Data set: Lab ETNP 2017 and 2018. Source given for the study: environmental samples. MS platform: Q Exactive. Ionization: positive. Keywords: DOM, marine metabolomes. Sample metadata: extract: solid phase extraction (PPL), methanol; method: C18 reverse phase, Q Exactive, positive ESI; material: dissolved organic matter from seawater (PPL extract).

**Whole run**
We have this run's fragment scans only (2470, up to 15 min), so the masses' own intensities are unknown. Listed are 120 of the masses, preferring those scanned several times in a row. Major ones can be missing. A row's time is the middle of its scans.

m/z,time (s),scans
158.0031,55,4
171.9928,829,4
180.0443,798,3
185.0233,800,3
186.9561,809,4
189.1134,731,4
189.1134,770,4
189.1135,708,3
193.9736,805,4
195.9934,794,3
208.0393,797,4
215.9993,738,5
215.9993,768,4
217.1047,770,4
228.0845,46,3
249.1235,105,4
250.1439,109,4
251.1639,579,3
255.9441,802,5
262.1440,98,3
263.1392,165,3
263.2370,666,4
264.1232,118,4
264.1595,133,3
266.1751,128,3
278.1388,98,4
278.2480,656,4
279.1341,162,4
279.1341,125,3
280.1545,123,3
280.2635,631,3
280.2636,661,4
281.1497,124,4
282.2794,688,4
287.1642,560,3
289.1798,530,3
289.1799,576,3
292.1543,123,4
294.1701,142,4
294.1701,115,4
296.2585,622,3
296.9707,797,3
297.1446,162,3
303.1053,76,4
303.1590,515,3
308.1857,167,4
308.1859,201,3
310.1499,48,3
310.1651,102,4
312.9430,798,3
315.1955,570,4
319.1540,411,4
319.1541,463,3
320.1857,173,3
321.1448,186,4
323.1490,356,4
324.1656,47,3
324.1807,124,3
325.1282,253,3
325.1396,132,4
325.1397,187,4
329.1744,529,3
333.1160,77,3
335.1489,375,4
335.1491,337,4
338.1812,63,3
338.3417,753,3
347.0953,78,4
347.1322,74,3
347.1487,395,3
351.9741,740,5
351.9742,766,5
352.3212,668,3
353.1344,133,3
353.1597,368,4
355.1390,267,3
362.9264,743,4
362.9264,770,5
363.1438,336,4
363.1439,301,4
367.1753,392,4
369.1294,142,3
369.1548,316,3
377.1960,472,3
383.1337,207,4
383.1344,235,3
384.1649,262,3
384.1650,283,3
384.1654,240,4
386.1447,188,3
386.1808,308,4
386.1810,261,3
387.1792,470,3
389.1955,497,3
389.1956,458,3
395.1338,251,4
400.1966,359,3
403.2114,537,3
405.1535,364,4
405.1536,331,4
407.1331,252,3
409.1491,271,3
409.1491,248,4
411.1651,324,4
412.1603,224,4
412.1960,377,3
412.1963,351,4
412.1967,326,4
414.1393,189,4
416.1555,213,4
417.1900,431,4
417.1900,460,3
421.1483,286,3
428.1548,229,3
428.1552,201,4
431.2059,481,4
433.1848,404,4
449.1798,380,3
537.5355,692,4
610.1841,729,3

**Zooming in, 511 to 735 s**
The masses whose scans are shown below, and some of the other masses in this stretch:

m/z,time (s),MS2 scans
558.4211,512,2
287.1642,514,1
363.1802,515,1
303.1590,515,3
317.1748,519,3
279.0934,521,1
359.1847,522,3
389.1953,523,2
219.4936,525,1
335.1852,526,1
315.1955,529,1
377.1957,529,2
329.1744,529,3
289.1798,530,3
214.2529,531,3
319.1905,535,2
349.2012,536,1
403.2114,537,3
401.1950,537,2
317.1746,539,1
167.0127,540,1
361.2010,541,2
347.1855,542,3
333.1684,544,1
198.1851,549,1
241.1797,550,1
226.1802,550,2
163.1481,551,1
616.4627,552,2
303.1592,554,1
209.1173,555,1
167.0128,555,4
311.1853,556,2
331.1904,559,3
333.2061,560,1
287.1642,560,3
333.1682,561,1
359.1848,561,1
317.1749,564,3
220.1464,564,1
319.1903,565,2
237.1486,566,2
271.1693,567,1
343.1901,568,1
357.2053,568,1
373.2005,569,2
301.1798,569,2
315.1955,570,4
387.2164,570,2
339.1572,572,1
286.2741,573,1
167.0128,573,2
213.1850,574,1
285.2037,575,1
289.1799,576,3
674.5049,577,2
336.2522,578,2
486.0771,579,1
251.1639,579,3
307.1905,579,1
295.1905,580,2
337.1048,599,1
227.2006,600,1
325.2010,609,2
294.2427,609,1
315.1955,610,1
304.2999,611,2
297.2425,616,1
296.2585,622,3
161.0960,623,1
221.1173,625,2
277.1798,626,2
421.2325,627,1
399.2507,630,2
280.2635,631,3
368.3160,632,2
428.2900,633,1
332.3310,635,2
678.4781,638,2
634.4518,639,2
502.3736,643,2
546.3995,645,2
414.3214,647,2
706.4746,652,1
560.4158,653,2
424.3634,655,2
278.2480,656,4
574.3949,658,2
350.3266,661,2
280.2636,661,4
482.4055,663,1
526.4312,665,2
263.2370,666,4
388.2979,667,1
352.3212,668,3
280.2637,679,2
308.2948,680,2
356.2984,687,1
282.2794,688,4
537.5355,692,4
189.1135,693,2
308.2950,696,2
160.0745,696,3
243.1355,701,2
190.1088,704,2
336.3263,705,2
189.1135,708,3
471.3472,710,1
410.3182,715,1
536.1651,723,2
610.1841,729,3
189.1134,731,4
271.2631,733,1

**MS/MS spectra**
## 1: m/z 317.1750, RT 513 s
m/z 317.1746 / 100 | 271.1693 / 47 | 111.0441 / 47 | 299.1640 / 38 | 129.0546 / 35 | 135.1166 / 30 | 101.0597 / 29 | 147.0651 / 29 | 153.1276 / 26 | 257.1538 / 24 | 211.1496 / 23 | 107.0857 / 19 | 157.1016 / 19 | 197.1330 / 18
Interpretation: Ion formula C19H25O4+; adduct and structure open.
Assigned peaks:
  317.1746 = C19H25O4+ precursor
  299.1640 = C19H23O3+ (H2O lost)
  271.1693 = C18H23O2+ (CH2O2 lost)
  257.1538 = C17H21O2+ (C2H4O2 lost)
  197.1330 = C15H17+ (C4H8O4 lost)
  157.1016 = C12H13+ (C7H12O4 lost)
  153.1276 = C10H17O+ (C9H8O3 lost)
  147.0651 = C6H11O4+ (C13H14 lost)
  135.1166 = C10H15+ (C9H10O4 lost)
  129.0546 = C6H9O3+ (C13H16O lost)
  111.0441 = C6H7O2+
  107.0857 = C8H11+
  101.0597 = C5H9O2+

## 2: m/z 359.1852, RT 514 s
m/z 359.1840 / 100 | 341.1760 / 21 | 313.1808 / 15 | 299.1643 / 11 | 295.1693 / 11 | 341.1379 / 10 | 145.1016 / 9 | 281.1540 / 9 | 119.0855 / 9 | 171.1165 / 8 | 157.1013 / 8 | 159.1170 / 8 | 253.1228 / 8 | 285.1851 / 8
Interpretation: Ion formula C21H27O5+; adduct and structure open.
Assigned peaks:
  359.1840 = C21H27O5+ precursor
  341.1760 = C21H25O4+ (H2O lost)
  313.1808 = C20H25O3+ (CH2O2 lost)
  299.1643 = C19H23O3+ (C2H4O2 lost)
  295.1693 = C20H23O2+ (CH2O2 + H2O lost)
  285.1851 = C19H25O2+ (C2H2O3 lost)
  281.1540 = C19H21O2+ (C2H6O3 lost)
  253.1228 = C17H17O2+ (C4H10O3 lost)
  171.1165 = C13H15+ (C8H12O5 lost)
  159.1170 = C12H15+
  157.1013 = C12H13+
  145.1016 = C11H13+
  119.0855 = C9H11+

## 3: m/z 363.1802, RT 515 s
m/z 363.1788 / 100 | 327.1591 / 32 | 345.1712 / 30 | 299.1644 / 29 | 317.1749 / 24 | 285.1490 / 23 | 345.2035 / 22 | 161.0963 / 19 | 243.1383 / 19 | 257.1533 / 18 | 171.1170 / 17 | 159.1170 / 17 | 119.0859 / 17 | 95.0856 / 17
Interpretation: C20H27O6+; most likely C20H26O6 as [M+H]+. No structure assigned.
Assigned peaks:
  363.1788 = C20H27O6+ precursor
  327.1591 = C20H23O4+ (2 H2O lost)
  317.1749 = C19H25O4+ (CH2O2 lost)
  299.1644 = C19H23O3+ (CH2O2 + H2O lost)
  285.1490 = C18H21O3+ (C2H6O3 lost)
  257.1533 = C17H21O2+ (C3H6O4 lost)
  243.1383 = C16H19O2+ (C4H8O4 lost)
  171.1170 = C13H15+ (C7H12O6 lost)
  161.0963 = C11H13O+
  159.1170 = C12H15+
  119.0859 = C9H11+
  95.0856 = C7H11+

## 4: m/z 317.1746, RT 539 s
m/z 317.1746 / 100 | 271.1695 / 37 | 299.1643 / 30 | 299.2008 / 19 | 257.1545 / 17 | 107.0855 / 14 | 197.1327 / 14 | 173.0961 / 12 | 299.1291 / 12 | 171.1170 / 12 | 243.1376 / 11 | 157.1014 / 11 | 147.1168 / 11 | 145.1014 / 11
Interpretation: C19H25O4+; most likely C19H24O4 as [M+H]+. No structure assigned.
Assigned peaks:
  317.1746 = C19H25O4+ precursor
  299.1643 = C19H23O3+ (H2O lost)
  271.1695 = C18H23O2+ (CH2O2 lost)
  257.1545 = C17H21O2+ (C2H4O2 lost)
  243.1376 = C16H19O2+ (C3H6O2 lost)
  197.1327 = C15H17+ (C4H8O4 lost)
  173.0961 = C12H13O+ (C7H12O3 lost)
  171.1170 = C13H15+ (C6H10O4 lost)
  157.1014 = C12H13+ (C7H12O4 lost)
  147.1168 = C11H15+ (C8H10O4 lost)
  145.1014 = C11H13+ (C8H12O4 lost)
  107.0855 = C8H11+

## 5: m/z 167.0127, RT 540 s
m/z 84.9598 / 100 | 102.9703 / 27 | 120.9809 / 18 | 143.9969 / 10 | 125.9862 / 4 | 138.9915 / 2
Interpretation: Reads as inorganic or metal-containing ion.

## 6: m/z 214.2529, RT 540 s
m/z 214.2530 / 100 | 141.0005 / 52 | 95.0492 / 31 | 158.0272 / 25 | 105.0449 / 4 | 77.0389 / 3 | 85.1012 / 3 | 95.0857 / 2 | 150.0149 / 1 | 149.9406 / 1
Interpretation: Best ion formula, uncertain: C14H32N+. Some main peaks are unassigned, so the spectrum may be mixed.

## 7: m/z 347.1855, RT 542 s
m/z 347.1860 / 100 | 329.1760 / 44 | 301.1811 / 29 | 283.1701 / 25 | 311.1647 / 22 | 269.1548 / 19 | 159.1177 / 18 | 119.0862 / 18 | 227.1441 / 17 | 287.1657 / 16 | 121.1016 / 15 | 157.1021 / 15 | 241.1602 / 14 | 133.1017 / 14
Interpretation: Ion formula C20H27O5+; adduct and structure open.
Assigned peaks:
  347.1860 = C20H27O5+ precursor
  311.1647 = C20H23O3+ (2 H2O lost)
  283.1701 = C19H23O2+ (CH2O2 + H2O lost)
  269.1548 = C18H21O2+ (C2H6O3 lost)
  227.1441 = C16H19O+ (C4H8O4 lost)
  159.1177 = C12H15+ (C8H12O5 lost)
  157.1021 = C12H13+ (C8H14O5 lost)
  133.1017 = C10H13+
  121.1016 = C9H13+
  119.0862 = C9H11+

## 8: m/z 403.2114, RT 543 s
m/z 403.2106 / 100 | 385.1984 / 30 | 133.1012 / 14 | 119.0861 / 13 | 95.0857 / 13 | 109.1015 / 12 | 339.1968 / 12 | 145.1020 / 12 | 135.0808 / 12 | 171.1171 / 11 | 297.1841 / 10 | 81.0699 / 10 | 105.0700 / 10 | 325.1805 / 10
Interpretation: Ion formula C23H31O6+; adduct and structure open.
Assigned peaks:
  403.2106 = C23H31O6+ precursor
  325.1805 = C21H25O3+ (C2H6O3 lost)
  297.1841 = C20H25O2+ (C3H6O4 lost)
  171.1171 = C13H15+
  145.1020 = C11H13+
  135.0808 = C9H11O+
  133.1012 = C10H13+
  119.0861 = C9H11+
  109.1015 = C8H13+
  105.0700 = C8H9+
  95.0857 = C7H11+
  81.0699 = C6H9+
Possible structures for C23H30O6 [M+H]+ (probability):
  0.15 CC12CCC3C(CCC4(O)CC(=O)CCC34C=O)C1(O)CCC2C1=CC(=O)OC1
  0.06 CC12CCC(=O)C=C1CC(C(=O)O)C1C2C(O)CC2(C)C1CCC21CCC(=O)O1
  0.79 something else

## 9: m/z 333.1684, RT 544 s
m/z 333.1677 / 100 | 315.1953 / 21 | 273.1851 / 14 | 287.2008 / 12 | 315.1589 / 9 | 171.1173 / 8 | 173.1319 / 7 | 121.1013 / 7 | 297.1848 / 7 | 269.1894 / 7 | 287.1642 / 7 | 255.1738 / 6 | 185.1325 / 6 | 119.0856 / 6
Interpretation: Precursor loses H2O to 315.1589, CH2O2 to 287.1642. Small ions: 171.1173 C13H15+, 121.1013 C9H13+, 119.0856 C9H11+. Formula: undetermined. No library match.

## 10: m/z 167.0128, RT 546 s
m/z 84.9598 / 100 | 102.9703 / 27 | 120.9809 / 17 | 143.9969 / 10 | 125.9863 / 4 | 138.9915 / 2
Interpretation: Reads as inorganic or metal-containing ion.

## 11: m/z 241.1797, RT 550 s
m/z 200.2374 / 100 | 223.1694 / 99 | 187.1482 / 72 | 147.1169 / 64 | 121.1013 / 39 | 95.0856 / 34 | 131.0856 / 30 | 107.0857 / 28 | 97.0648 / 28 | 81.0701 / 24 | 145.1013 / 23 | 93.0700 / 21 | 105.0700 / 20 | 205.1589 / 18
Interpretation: Ion formula C14H25O3+; adduct and structure open.
Assigned peaks:
  223.1694 = C14H23O2+ (H2O lost)
  205.1589 = C14H21O+ (2 H2O lost)
  187.1482 = C14H19+ (3 H2O lost)
  147.1169 = C11H15+
  145.1013 = C11H13+
  131.0856 = C10H11+
  121.1013 = C9H13+ (C5H12O3 lost)
  107.0857 = C8H11+ (C6H14O3 lost)
  105.0700 = C8H9+
  97.0648 = C6H9O+ (C8H16O2 lost)
  95.0856 = C7H11+ (C7H14O3 lost)
  93.0700 = C7H9+ (C7H16O3 lost)
  81.0701 = C6H9+ (C8H16O3 lost)

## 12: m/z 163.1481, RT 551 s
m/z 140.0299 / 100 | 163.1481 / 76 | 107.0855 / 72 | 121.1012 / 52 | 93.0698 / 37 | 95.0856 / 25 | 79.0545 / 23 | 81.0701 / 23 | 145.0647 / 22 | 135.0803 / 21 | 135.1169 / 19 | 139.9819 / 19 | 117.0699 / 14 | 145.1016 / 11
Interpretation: Ion formula C12H19+; adduct and structure open.
Assigned peaks:
  163.1481 = C12H19+ precursor
  135.1169 = C10H15+ (C2H4 lost)
  121.1012 = C9H13+ (C3H6 lost)
  107.0855 = C8H11+ (C4H8 lost)
  95.0856 = C7H11+ (C5H8 lost)
  93.0698 = C7H9+ (C5H10 lost)
  81.0701 = C6H9+ (C6H10 lost)
  79.0545 = C6H7+ (C6H12 lost)

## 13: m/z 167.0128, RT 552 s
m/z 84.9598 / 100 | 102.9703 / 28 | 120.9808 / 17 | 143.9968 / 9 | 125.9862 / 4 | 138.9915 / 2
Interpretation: Reads as inorganic or metal-containing ion.

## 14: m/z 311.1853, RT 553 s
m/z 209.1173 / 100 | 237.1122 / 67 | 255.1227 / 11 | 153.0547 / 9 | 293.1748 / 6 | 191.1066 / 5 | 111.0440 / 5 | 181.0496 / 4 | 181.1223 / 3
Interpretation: C17H27O5+; most likely C17H26O5 as [M+H]+. No structure assigned.
Assigned peaks:
  293.1748 = C17H25O4+ (H2O lost)
  255.1227 = C13H19O5+ (C4H8 lost)
  237.1122 = C13H17O4+ (C4H10O lost)
  209.1173 = C12H17O3+ (C5H10O2 lost)
  191.1066 = C12H15O2+ (C5H12O3 lost)
  181.0496 = C9H9O4+ (C8H18O lost)
  153.0547 = C8H9O3+ (C9H18O2 lost)
  111.0440 = C6H7O2+

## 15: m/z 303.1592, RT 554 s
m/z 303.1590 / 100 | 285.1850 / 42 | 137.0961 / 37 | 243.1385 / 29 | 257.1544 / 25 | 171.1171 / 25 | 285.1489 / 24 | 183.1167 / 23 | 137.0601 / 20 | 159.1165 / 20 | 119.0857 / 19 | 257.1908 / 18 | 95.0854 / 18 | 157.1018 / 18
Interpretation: Ion formula C18H23O4+; adduct and structure open.
Assigned peaks:
  303.1590 = C18H23O4+ precursor
  285.1489 = C18H21O3+ (H2O lost)
  257.1544 = C17H21O2+ (CH2O2 lost)
  243.1385 = C16H19O2+ (C2H4O2 lost)
  183.1167 = C14H15+ (C4H8O4 lost)
  171.1171 = C13H15+ (C5H8O4 lost)
  159.1165 = C12H15+ (C6H8O4 lost)
  157.1018 = C12H13+ (C6H10O4 lost)
  137.0961 = C9H13O+ (C9H10O3 lost)
  137.0601 = C8H9O2+ (C10H14O2 lost)
  119.0857 = C9H11+ (C9H12O4 lost)
  95.0854 = C7H11+

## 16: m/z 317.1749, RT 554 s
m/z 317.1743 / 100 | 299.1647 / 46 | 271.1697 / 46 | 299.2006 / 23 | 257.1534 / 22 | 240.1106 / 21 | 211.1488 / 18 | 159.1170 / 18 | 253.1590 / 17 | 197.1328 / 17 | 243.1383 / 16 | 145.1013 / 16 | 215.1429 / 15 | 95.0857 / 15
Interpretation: C19H25O4+; most likely C19H24O4 as [M+H]+. No structure assigned.
Assigned peaks:
  317.1743 = C19H25O4+ precursor
  299.1647 = C19H23O3+ (H2O lost)
  271.1697 = C18H23O2+ (CH2O2 lost)
  257.1534 = C17H21O2+ (C2H4O2 lost)
  253.1590 = C18H21O+ (CH2O2 + H2O lost)
  243.1383 = C16H19O2+ (C3H6O2 lost)
  215.1429 = C15H19O+ (C4H6O3 lost)
  211.1488 = C16H19+ (C3H6O4 lost)
  197.1328 = C15H17+ (C4H8O4 lost)
  159.1170 = C12H15+ (C7H10O4 lost)
  145.1013 = C11H13+ (C8H12O4 lost)
  95.0857 = C7H11+

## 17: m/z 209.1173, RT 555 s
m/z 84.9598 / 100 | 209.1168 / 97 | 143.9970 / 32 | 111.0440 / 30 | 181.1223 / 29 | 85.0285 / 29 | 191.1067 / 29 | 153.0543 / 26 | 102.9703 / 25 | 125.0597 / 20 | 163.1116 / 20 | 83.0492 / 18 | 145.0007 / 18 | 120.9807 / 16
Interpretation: Ion formula C12H17O3+; adduct and structure open. A better scan would help confirm this.

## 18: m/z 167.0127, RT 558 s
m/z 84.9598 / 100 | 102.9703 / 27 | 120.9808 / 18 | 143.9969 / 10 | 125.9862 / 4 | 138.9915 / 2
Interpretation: Reads as inorganic or metal-containing ion.

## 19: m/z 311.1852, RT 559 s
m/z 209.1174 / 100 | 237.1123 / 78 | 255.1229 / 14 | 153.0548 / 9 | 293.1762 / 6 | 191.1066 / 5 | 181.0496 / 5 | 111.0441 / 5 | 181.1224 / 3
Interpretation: C17H27O5+; most likely C17H26O5 as [M+H]+. No structure assigned.
Assigned peaks:
  255.1229 = C13H19O5+ (C4H8 lost)
  237.1123 = C13H17O4+ (C4H10O lost)
  209.1174 = C12H17O3+ (C5H10O2 lost)
  191.1066 = C12H15O2+ (C5H12O3 lost)
  181.0496 = C9H9O4+ (C8H18O lost)
  153.0548 = C8H9O3+ (C9H18O2 lost)
  111.0441 = C6H7O2+

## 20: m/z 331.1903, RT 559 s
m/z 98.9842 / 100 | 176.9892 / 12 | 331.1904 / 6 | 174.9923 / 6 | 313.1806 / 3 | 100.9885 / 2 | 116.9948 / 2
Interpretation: Ion formula C20H27O4+; adduct and structure open. A better scan would help confirm this. Some main peaks are unassigned, so the spectrum may be mixed.

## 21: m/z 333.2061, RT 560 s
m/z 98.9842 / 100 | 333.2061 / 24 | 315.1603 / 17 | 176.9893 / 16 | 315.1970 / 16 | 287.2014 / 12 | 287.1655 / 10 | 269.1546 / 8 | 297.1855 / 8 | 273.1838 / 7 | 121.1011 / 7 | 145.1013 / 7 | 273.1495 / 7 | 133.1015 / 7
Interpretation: Ion formula C20H29O4+; adduct and structure open.

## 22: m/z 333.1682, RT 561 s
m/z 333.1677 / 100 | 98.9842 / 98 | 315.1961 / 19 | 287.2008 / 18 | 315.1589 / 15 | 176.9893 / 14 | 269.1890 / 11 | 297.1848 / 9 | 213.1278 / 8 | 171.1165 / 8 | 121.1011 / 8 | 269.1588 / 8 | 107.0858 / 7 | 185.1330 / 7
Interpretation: Precursor loses H2O to 315.1589. Small ions: 171.1165 C13H15+, 121.1011 C9H13+, 107.0858 C8H11+. Formula: undetermined. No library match.

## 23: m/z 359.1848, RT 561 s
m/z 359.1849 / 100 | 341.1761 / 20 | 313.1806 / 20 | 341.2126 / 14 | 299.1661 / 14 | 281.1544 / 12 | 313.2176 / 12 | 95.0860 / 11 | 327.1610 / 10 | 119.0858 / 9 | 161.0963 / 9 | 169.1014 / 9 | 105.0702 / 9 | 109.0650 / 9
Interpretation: Ion formula C21H27O5+; adduct and structure open.
Assigned peaks:
  359.1849 = C21H27O5+ precursor
  313.1806 = C20H25O3+ (CH2O2 lost)
  281.1544 = C19H21O2+ (C2H6O3 lost)
  169.1014 = C13H13+ (C8H14O5 lost)
  161.0963 = C11H13O+ (C10H14O4 lost)
  119.0858 = C9H11+
  109.0650 = C7H9O+
  105.0702 = C8H9+
  95.0860 = C7H11+

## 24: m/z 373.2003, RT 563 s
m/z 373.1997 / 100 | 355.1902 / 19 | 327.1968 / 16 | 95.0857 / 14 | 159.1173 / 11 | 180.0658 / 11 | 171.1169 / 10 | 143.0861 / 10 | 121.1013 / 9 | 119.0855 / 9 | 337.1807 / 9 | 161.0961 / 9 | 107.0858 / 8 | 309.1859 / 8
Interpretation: Best ion formula, uncertain: C22H29O5+.
Assigned peaks:
  373.1997 = C22H29O5+ precursor
  355.1902 = C22H27O4+ (H2O lost)
  337.1807 = C22H25O3+ (2 H2O lost)
  309.1859 = C21H25O2+ (CH2O2 + H2O lost)
  171.1169 = C13H15+
  161.0961 = C11H13O+
  159.1173 = C12H15+
  143.0861 = C11H11+
  121.1013 = C9H13+
  119.0855 = C9H11+
  107.0858 = C8H11+
  95.0857 = C7H11+

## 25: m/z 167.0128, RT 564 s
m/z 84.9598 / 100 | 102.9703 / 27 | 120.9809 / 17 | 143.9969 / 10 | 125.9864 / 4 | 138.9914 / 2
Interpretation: Reads as inorganic or metal-containing ion.

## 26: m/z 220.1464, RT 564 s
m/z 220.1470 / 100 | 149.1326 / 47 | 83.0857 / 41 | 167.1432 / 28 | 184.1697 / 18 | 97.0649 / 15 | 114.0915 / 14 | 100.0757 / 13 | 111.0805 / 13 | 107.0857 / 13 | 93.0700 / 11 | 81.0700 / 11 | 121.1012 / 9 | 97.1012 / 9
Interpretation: Best ion formula, uncertain: C11H23ClNO+.
Assigned peaks:
  220.1470 = C11H23ClNO+ precursor
  184.1697 = C11H22NO+ (HCl lost)
  114.0915 = C6H12NO+ (C5H11Cl lost)
  111.0805 = C7H11O+
  107.0857 = C8H11+
  100.0757 = C5H10NO+ (C6H13Cl lost)
  97.1012 = C7H13+ (C4H10ClNO lost)
  97.0649 = C6H9O+
  93.0700 = C7H9+
  83.0857 = C6H11+ (C5H12ClNO lost)
  81.0700 = C6H9+

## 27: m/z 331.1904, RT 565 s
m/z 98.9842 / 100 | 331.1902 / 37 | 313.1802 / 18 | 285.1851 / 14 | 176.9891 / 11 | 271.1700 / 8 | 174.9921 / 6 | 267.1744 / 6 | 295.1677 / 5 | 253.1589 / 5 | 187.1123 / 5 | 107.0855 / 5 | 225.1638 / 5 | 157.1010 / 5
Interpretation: Ion formula C20H27O4+; adduct and structure open. Some main peaks are unassigned, so the spectrum may be mixed.

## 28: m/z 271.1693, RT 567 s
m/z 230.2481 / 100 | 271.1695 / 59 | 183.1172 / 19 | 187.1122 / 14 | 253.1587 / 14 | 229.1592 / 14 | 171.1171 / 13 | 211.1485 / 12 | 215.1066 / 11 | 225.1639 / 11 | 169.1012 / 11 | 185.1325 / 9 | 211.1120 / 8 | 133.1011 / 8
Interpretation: Ion formula C18H23O2+; adduct and structure open.
Assigned peaks:
  271.1695 = C18H23O2+ precursor
  253.1587 = C18H21O+ (H2O lost)
  229.1592 = C16H21O+ (C2H2O lost)
  225.1639 = C17H21+ (CH2O2 lost)
  215.1066 = C14H15O2+ (C4H8 lost)
  211.1485 = C16H19+ (C2H4O2 lost)
  211.1120 = C15H15O+ (C3H8O lost)
  187.1122 = C13H15O+ (C5H8O lost)
  185.1325 = C14H17+ (C4H6O2 lost)
  183.1172 = C14H15+ (C4H8O2 lost)
  171.1171 = C13H15+ (C5H8O2 lost)
  169.1012 = C13H13+ (C5H10O2 lost)
  133.1011 = C10H13+ (C8H10O2 lost)

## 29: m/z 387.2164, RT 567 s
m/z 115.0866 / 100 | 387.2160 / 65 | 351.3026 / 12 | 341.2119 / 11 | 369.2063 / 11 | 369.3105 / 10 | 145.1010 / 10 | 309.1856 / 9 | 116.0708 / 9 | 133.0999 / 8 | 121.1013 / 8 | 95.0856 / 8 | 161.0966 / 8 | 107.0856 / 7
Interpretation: Best ion formula, uncertain: C23H31O5+.

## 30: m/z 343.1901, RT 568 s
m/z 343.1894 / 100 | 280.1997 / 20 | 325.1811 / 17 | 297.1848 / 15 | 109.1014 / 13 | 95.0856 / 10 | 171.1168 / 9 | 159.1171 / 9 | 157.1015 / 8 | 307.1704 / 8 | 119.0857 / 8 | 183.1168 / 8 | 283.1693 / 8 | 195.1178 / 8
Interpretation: Ion formula C21H27O4+; adduct and structure open.
Assigned peaks:
  343.1894 = C21H27O4+ precursor
  307.1704 = C21H23O2+ (2 H2O lost)
  297.1848 = C20H25O2+ (CH2O2 lost)
  283.1693 = C19H23O2+ (C2H4O2 lost)
  195.1178 = C15H15+ (C6H12O4 lost)
  183.1168 = C14H15+ (C7H12O4 lost)
  171.1168 = C13H15+ (C8H12O4 lost)
  159.1171 = C12H15+ (C9H12O4 lost)
  157.1015 = C12H13+ (C9H14O4 lost)
  119.0857 = C9H11+
  109.1014 = C8H13+
  95.0856 = C7H11+
Possible structures for C21H28O5 [M+H-H2O]+ (probability):
  0.13 Aldosterone, CC12CCC(=O)C=C1CCC1C2C(O)CC2(C=O)C(C(=O)CO)CCC12
  0.03 Rhizolutin, CCC1CC2C(C)=CC3OC(=O)CC(O)CC3C=CC(C)=CC2C(=O)O1
  0.84 something else

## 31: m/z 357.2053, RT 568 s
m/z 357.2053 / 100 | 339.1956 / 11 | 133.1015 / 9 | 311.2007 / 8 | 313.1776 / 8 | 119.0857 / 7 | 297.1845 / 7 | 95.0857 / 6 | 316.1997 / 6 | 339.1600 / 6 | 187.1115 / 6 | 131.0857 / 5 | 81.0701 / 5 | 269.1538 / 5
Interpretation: Ion formula C22H29O4+; adduct and structure open. A better scan would help confirm this.
Assigned peaks:
  357.2053 = C22H29O4+ precursor
  339.1956 = C22H27O3+ (H2O lost)
  311.2007 = C21H27O2+ (CH2O2 lost)
  297.1845 = C20H25O2+ (C2H4O2 lost)
  269.1538 = C18H21O2+ (C4H8O2 lost)
  187.1115 = C13H15O+ (C9H14O3 lost)
  133.1015 = C10H13+
  131.0857 = C10H11+
  119.0857 = C9H11+
  95.0857 = C7H11+
  81.0701 = C6H9+

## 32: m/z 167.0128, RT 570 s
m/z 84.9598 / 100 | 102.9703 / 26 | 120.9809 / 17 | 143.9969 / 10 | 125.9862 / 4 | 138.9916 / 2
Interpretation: Reads as inorganic or metal-containing ion.

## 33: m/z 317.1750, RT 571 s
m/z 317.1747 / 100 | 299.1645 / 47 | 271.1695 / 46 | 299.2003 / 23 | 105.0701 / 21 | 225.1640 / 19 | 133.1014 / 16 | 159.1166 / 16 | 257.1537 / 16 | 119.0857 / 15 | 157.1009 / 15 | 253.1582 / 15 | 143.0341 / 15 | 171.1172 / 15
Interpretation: C19H25O4+; most likely C19H24O4 as [M+H]+. No structure assigned.
Assigned peaks:
  317.1747 = C19H25O4+ precursor
  299.1645 = C19H23O3+ (H2O lost)
  271.1695 = C18H23O2+ (CH2O2 lost)
  257.1537 = C17H21O2+ (C2H4O2 lost)
  253.1582 = C18H21O+ (CH2O2 + H2O lost)
  225.1640 = C17H21+ (C2H4O4 lost)
  171.1172 = C13H15+ (C6H10O4 lost)
  159.1166 = C12H15+ (C7H10O4 lost)
  157.1009 = C12H13+ (C7H12O4 lost)
  143.0341 = C6H7O4+ (C13H18 lost)
  133.1014 = C10H13+ (C9H12O4 lost)
  119.0857 = C9H11+ (C10H14O4 lost)
  105.0701 = C8H9+

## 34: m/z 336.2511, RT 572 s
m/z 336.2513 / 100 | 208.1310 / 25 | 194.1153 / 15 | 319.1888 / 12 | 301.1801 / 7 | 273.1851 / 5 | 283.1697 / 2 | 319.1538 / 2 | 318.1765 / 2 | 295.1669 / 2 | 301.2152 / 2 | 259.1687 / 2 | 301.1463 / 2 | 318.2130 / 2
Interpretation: C18H35NNaO3+; most likely C18H35NO3 as [M+Na]+. No structure assigned. A better scan would help confirm this.
Assigned peaks:
  336.2513 = C18H35NNaO3+ precursor
  208.1310 = C10H19NNaO2+ (C8H16O lost)
  194.1153 = C9H17NNaO2+ (C9H18O lost)
Possible structures for C18H35NO3 [M+Na]+ (probability):
  0.31 N-palmitoylglycine, CCCCCCCCCCCCCCCC(=O)NCC(=O)O
  0.69 something else

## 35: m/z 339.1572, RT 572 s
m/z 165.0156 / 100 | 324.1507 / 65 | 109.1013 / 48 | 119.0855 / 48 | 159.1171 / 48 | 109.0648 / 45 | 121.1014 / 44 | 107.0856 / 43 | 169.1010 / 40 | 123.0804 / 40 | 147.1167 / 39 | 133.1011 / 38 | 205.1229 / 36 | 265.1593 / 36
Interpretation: Best ion formula, uncertain: C19H24NaO4+. This ion alone may not settle the call.
Assigned peaks:
  265.1593 = C19H21O+
  205.1229 = C13H17O2+ (C6H7NaO2 lost)
  169.1010 = C13H13+ (C6H11NaO4 lost)
  165.0156 = C6H6NaO4+ (C13H18 lost)
  159.1171 = C12H15+ (C7H9NaO4 lost)
  147.1167 = C11H15+ (C8H9NaO4 lost)
  133.1011 = C10H13+
  123.0804 = C8H11O+
  121.1014 = C9H13+
  119.0855 = C9H11+
  109.1013 = C8H13+
  109.0648 = C7H9O+
  107.0856 = C8H11+

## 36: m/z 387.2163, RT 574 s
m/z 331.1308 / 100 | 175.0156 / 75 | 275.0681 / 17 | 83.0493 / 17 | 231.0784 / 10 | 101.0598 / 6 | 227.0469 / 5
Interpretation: Ion formula C23H31O5+; adduct and structure open. A better scan would help confirm this. Some main peaks are unassigned, so the spectrum may be mixed.

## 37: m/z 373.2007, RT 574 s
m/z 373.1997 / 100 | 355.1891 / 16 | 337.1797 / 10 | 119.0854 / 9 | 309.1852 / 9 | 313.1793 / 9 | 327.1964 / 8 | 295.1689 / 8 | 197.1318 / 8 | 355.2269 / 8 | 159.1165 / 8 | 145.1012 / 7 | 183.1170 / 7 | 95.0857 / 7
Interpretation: Ion formula C22H29O5+; adduct and structure open.
Assigned peaks:
  373.1997 = C22H29O5+ precursor
  337.1797 = C22H25O3+ (2 H2O lost)
  327.1964 = C21H27O3+ (CH2O2 lost)
  313.1793 = C20H25O3+ (C2H4O2 lost)
  309.1852 = C21H25O2+ (CH2O2 + H2O lost)
  295.1689 = C20H23O2+ (C2H6O3 lost)
  197.1318 = C15H17+ (C7H12O5 lost)
  183.1170 = C14H15+ (C8H14O5 lost)
  159.1165 = C12H15+
  145.1012 = C11H13+
  119.0854 = C9H11+
  95.0857 = C7H11+

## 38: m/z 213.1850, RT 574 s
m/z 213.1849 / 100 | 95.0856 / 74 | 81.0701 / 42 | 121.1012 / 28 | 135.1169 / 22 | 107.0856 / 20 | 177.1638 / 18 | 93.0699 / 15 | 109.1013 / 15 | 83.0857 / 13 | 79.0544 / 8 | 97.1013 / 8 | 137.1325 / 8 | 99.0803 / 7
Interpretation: C13H25O2+; most likely C13H24O2 as [M+H]+. No structure assigned.
Assigned peaks:
  213.1849 = C13H25O2+ precursor
  177.1638 = C13H21+ (2 H2O lost)
  137.1325 = C10H17+ (C3H8O2 lost)
  135.1169 = C10H15+
  109.1013 = C8H13+ (C5H12O2 lost)
  107.0856 = C8H11+
  99.0803 = C6H11O+ (C7H14O lost)
  97.1013 = C7H13+ (C6H12O2 lost)
  95.0856 = C7H11+ (C6H14O2 lost)
  93.0699 = C7H9+
  83.0857 = C6H11+ (C7H14O2 lost)
  81.0701 = C6H9+ (C7H16O2 lost)
  79.0544 = C6H7+

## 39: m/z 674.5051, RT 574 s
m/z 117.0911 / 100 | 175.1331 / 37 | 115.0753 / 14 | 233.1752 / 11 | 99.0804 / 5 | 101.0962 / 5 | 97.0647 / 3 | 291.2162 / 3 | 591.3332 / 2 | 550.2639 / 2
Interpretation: [M+NH4]+ of C33H68O12, probably PPG (11), CC(O)COC(C)COC(C)COC(C)COC(C)COC(C)COC(C)COC(C)COC(C)COC(C)COC(C)CO.
Assigned peaks:
  233.1752 = C12H25O4+
  175.1331 = C9H19O3+
  117.0911 = C6H13O2+
  115.0753 = C6H11O2+
  101.0962 = C6H13O+
  99.0804 = C6H11O+
Possible structures for C33H68O12 [M+NH4]+ (probability):
  0.71 PPG (11), CC(O)COC(C)COC(C)COC(C)COC(C)COC(C)COC(C)COC(C)COC(C)COC(C)COC(C)CO
  0.29 something else

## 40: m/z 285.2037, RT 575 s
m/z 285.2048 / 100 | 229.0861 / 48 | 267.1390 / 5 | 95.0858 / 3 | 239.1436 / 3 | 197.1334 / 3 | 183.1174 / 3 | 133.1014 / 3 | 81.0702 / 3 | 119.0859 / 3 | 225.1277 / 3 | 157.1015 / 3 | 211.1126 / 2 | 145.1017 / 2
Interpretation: Ion formula C14H30NaO4+; adduct and structure open. This ion alone may not settle the call.

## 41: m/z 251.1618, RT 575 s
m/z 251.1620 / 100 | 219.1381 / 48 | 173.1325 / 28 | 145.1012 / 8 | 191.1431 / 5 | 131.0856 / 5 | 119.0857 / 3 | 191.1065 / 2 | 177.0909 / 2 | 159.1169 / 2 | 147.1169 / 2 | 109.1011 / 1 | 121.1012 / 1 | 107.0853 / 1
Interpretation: Ion formula C13H24NaO3+; adduct and structure open. This ion alone may not settle the call.

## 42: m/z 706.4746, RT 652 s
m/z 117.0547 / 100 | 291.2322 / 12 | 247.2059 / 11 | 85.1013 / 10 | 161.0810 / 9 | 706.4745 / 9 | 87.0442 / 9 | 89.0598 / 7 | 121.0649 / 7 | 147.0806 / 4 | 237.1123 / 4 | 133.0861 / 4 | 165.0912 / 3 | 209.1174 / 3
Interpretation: Tentatively CCCCCCCCCc1ccc(OCCOCCOCCOCCOCCOCCOCCOCCOCCOCC(=O)OC)cc1 (C36H64O12, [M+NH4]+).
Assigned peaks:
  706.4745 = C36H68NO12+ precursor
  291.2322 = C19H31O2+
  247.2059 = C17H27O+
  161.0810 = C7H13O4+
  147.0806 = C10H11O+
  121.0649 = C8H9O+
  117.0547 = C5H9O3+
  89.0598 = C4H9O2+
  87.0442 = C4H7O2+
  85.1013 = C6H13+
Possible structures for C36H64O12 [M+NH4]+ (probability):
  0.63 CCCCCCCCCc1ccc(OCCOCCOCCOCCOCCOCCOCCOCCOCCOCC(=O)OC)cc1
  0.06 CCCCCCCCCc1ccc(OCCOCCOCCOCCOCCOCCOCCOCCOCCOCCC(=O)O)cc1
  0.31 something else

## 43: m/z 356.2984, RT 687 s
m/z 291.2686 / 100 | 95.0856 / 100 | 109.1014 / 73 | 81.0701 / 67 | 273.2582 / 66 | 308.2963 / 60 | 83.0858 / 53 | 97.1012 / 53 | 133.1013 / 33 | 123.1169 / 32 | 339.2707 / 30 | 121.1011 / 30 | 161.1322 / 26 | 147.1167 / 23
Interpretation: Precursor loses CH4S to 308.2963. Tentative formulas, best first: C21H42NOS+ 0.89. Top candidate: [M+H]+ of C21H41NOS. Under C21H42NOS+: assigned ions: 291.2686 C20H35O+, 273.2582 C20H33+, 161.1322 C12H17+, 147.1167 C11H15+, 133.1013 C10H13+, 123.1169 C9H15+, 121.1011 C9H13+, 109.1014 C8H13+, 97.1012 C7H13+, 95.0856 C7H11+, 83.0858 C6H11+, 81.0701 C6H9+. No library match.

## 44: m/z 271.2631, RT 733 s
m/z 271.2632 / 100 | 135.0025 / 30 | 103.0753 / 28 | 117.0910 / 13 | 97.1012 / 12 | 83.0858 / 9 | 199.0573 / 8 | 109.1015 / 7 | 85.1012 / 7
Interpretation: Ion formula C17H35O2+; adduct and structure open.
Assigned peaks:
  271.2632 = C17H35O2+ precursor
  117.0910 = C6H13O2+ (C11H22 lost)
  109.1015 = C8H13+
  103.0753 = C5H11O2+ (C12H24 lost)
  97.1012 = C7H13+ (C10H22O2 lost)
  85.1012 = C6H13+ (C11H22O2 lost)
  83.0858 = C6H11+ (C11H24O2 lost)

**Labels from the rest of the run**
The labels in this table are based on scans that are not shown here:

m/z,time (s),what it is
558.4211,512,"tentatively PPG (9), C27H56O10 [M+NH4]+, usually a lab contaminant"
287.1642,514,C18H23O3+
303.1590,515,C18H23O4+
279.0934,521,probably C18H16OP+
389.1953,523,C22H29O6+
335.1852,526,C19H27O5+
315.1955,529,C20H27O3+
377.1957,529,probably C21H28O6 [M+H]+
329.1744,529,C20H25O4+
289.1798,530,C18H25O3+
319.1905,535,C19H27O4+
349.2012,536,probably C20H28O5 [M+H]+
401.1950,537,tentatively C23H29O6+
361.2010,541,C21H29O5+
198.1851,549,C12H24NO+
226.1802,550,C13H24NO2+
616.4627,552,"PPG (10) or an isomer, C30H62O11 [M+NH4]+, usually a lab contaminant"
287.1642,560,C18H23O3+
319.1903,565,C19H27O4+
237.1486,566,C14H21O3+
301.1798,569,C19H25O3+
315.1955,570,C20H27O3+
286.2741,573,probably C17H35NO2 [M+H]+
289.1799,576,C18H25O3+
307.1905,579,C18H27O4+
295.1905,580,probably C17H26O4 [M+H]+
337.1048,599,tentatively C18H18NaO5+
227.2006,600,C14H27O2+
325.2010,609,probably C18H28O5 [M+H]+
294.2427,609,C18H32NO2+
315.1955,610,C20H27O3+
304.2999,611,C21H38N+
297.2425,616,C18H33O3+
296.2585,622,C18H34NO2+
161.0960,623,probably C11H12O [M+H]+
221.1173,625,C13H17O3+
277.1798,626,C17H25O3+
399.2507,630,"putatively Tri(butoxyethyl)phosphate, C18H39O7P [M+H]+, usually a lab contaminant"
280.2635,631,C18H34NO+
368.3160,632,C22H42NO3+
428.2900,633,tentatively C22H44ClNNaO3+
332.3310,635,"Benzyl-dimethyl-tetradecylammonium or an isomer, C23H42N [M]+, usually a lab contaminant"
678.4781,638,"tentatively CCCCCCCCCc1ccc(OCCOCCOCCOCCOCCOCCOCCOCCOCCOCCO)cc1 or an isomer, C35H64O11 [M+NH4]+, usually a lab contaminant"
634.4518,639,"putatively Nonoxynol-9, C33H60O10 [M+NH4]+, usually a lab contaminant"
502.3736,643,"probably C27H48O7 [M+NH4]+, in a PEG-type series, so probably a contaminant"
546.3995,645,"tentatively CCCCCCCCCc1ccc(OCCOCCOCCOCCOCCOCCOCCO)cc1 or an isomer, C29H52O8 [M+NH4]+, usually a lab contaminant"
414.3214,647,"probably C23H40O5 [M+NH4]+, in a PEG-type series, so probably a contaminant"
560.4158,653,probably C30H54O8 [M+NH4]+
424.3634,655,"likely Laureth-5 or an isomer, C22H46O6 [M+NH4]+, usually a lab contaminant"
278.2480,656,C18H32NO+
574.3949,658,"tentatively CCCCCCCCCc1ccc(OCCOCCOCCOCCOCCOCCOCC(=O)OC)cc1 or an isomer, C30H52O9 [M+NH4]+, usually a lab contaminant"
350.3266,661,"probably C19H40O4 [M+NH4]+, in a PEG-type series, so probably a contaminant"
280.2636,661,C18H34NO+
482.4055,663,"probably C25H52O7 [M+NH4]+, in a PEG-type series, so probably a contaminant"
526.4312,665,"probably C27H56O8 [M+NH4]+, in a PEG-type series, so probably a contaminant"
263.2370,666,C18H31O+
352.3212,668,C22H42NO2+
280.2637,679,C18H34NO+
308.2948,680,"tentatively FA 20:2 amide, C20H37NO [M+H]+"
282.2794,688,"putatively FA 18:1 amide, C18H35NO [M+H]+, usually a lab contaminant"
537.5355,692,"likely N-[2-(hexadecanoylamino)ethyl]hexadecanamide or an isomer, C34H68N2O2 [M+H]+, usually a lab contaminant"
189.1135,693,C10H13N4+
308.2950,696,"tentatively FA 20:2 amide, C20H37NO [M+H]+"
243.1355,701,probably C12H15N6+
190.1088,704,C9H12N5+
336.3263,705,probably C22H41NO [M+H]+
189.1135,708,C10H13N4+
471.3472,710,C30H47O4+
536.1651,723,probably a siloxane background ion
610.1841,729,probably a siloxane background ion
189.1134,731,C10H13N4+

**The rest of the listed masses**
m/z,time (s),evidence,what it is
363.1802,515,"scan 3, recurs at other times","probably C20H26O6 [M+H]+ (perhaps background, or a peak's tail)"
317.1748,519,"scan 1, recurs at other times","C19H25O4+ (perhaps background, or a peak's tail)"
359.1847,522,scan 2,C21H27O5+
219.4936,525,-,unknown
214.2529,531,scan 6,tentatively C14H32N+ (the spectrum may be mixed)
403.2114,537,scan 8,C23H31O6+
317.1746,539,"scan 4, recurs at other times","probably C19H24O4 [M+H]+ (perhaps background, or a peak's tail)"
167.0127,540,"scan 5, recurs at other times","probably an inorganic or metal-containing ion (perhaps background, or a peak's tail)"
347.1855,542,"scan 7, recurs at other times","C20H27O5+ (perhaps background, or a peak's tail)"
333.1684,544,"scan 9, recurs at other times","unknown (perhaps background, or a peak's tail)"
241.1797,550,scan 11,C14H25O3+
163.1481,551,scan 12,C12H19+
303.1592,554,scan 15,C18H23O4+
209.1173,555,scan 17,probably C12H17O3+
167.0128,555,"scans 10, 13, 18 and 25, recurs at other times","probably an inorganic or metal-containing ion (perhaps background, or a peak's tail)"
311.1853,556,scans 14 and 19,probably C17H26O5 [M+H]+
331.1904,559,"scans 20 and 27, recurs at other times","probably C20H27O4+ (the spectrum may be mixed) (perhaps background, or a peak's tail)"
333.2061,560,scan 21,probably C20H29O4+
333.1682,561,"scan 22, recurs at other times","unknown (perhaps background, or a peak's tail)"
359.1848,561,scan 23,C21H27O5+
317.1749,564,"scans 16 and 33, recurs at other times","probably C19H24O4 [M+H]+ (perhaps background, or a peak's tail)"
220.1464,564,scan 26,tentatively C11H23ClNO+
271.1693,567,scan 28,C18H23O2+
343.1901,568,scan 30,C21H27O4+
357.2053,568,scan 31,probably C22H29O4+
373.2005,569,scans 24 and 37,tentatively C22H29O5+
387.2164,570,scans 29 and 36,tentatively C23H31O5+
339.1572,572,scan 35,tentatively C19H24NaO4+
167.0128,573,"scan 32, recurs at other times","probably an inorganic or metal-containing ion (perhaps background, or a peak's tail)"
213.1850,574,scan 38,probably C13H24O2 [M+H]+
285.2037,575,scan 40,probably C14H30NaO4+
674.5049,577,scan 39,"likely PPG (11), C33H68O12 [M+NH4]+, usually a lab contaminant"
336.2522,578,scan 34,probably C18H35NO3 [M+Na]+
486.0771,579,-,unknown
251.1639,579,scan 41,probably C13H24NaO3+
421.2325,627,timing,"probably [M+Na]+ of the molecule that gives 399.2507 (putatively Tri(butoxyethyl)phosphate), usually a lab contaminant"
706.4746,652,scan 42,"tentatively CCCCCCCCCc1ccc(OCCOCCOCCOCCOCCOCCOCCOCCOCCOCC(=O)OC)cc1, C36H64O12 [M+NH4]+, usually a lab contaminant"
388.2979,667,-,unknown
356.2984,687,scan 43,unknown
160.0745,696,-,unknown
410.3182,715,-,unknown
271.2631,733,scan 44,C17H35O2+

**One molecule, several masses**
- At 630 s, 2 masses probably come from one molecule, putatively Tri(butoxyethyl)phosphate (C18H39O7P), usually a lab contaminant: 399.2507 [M+H]+ and 421.2325 [M+Na]+.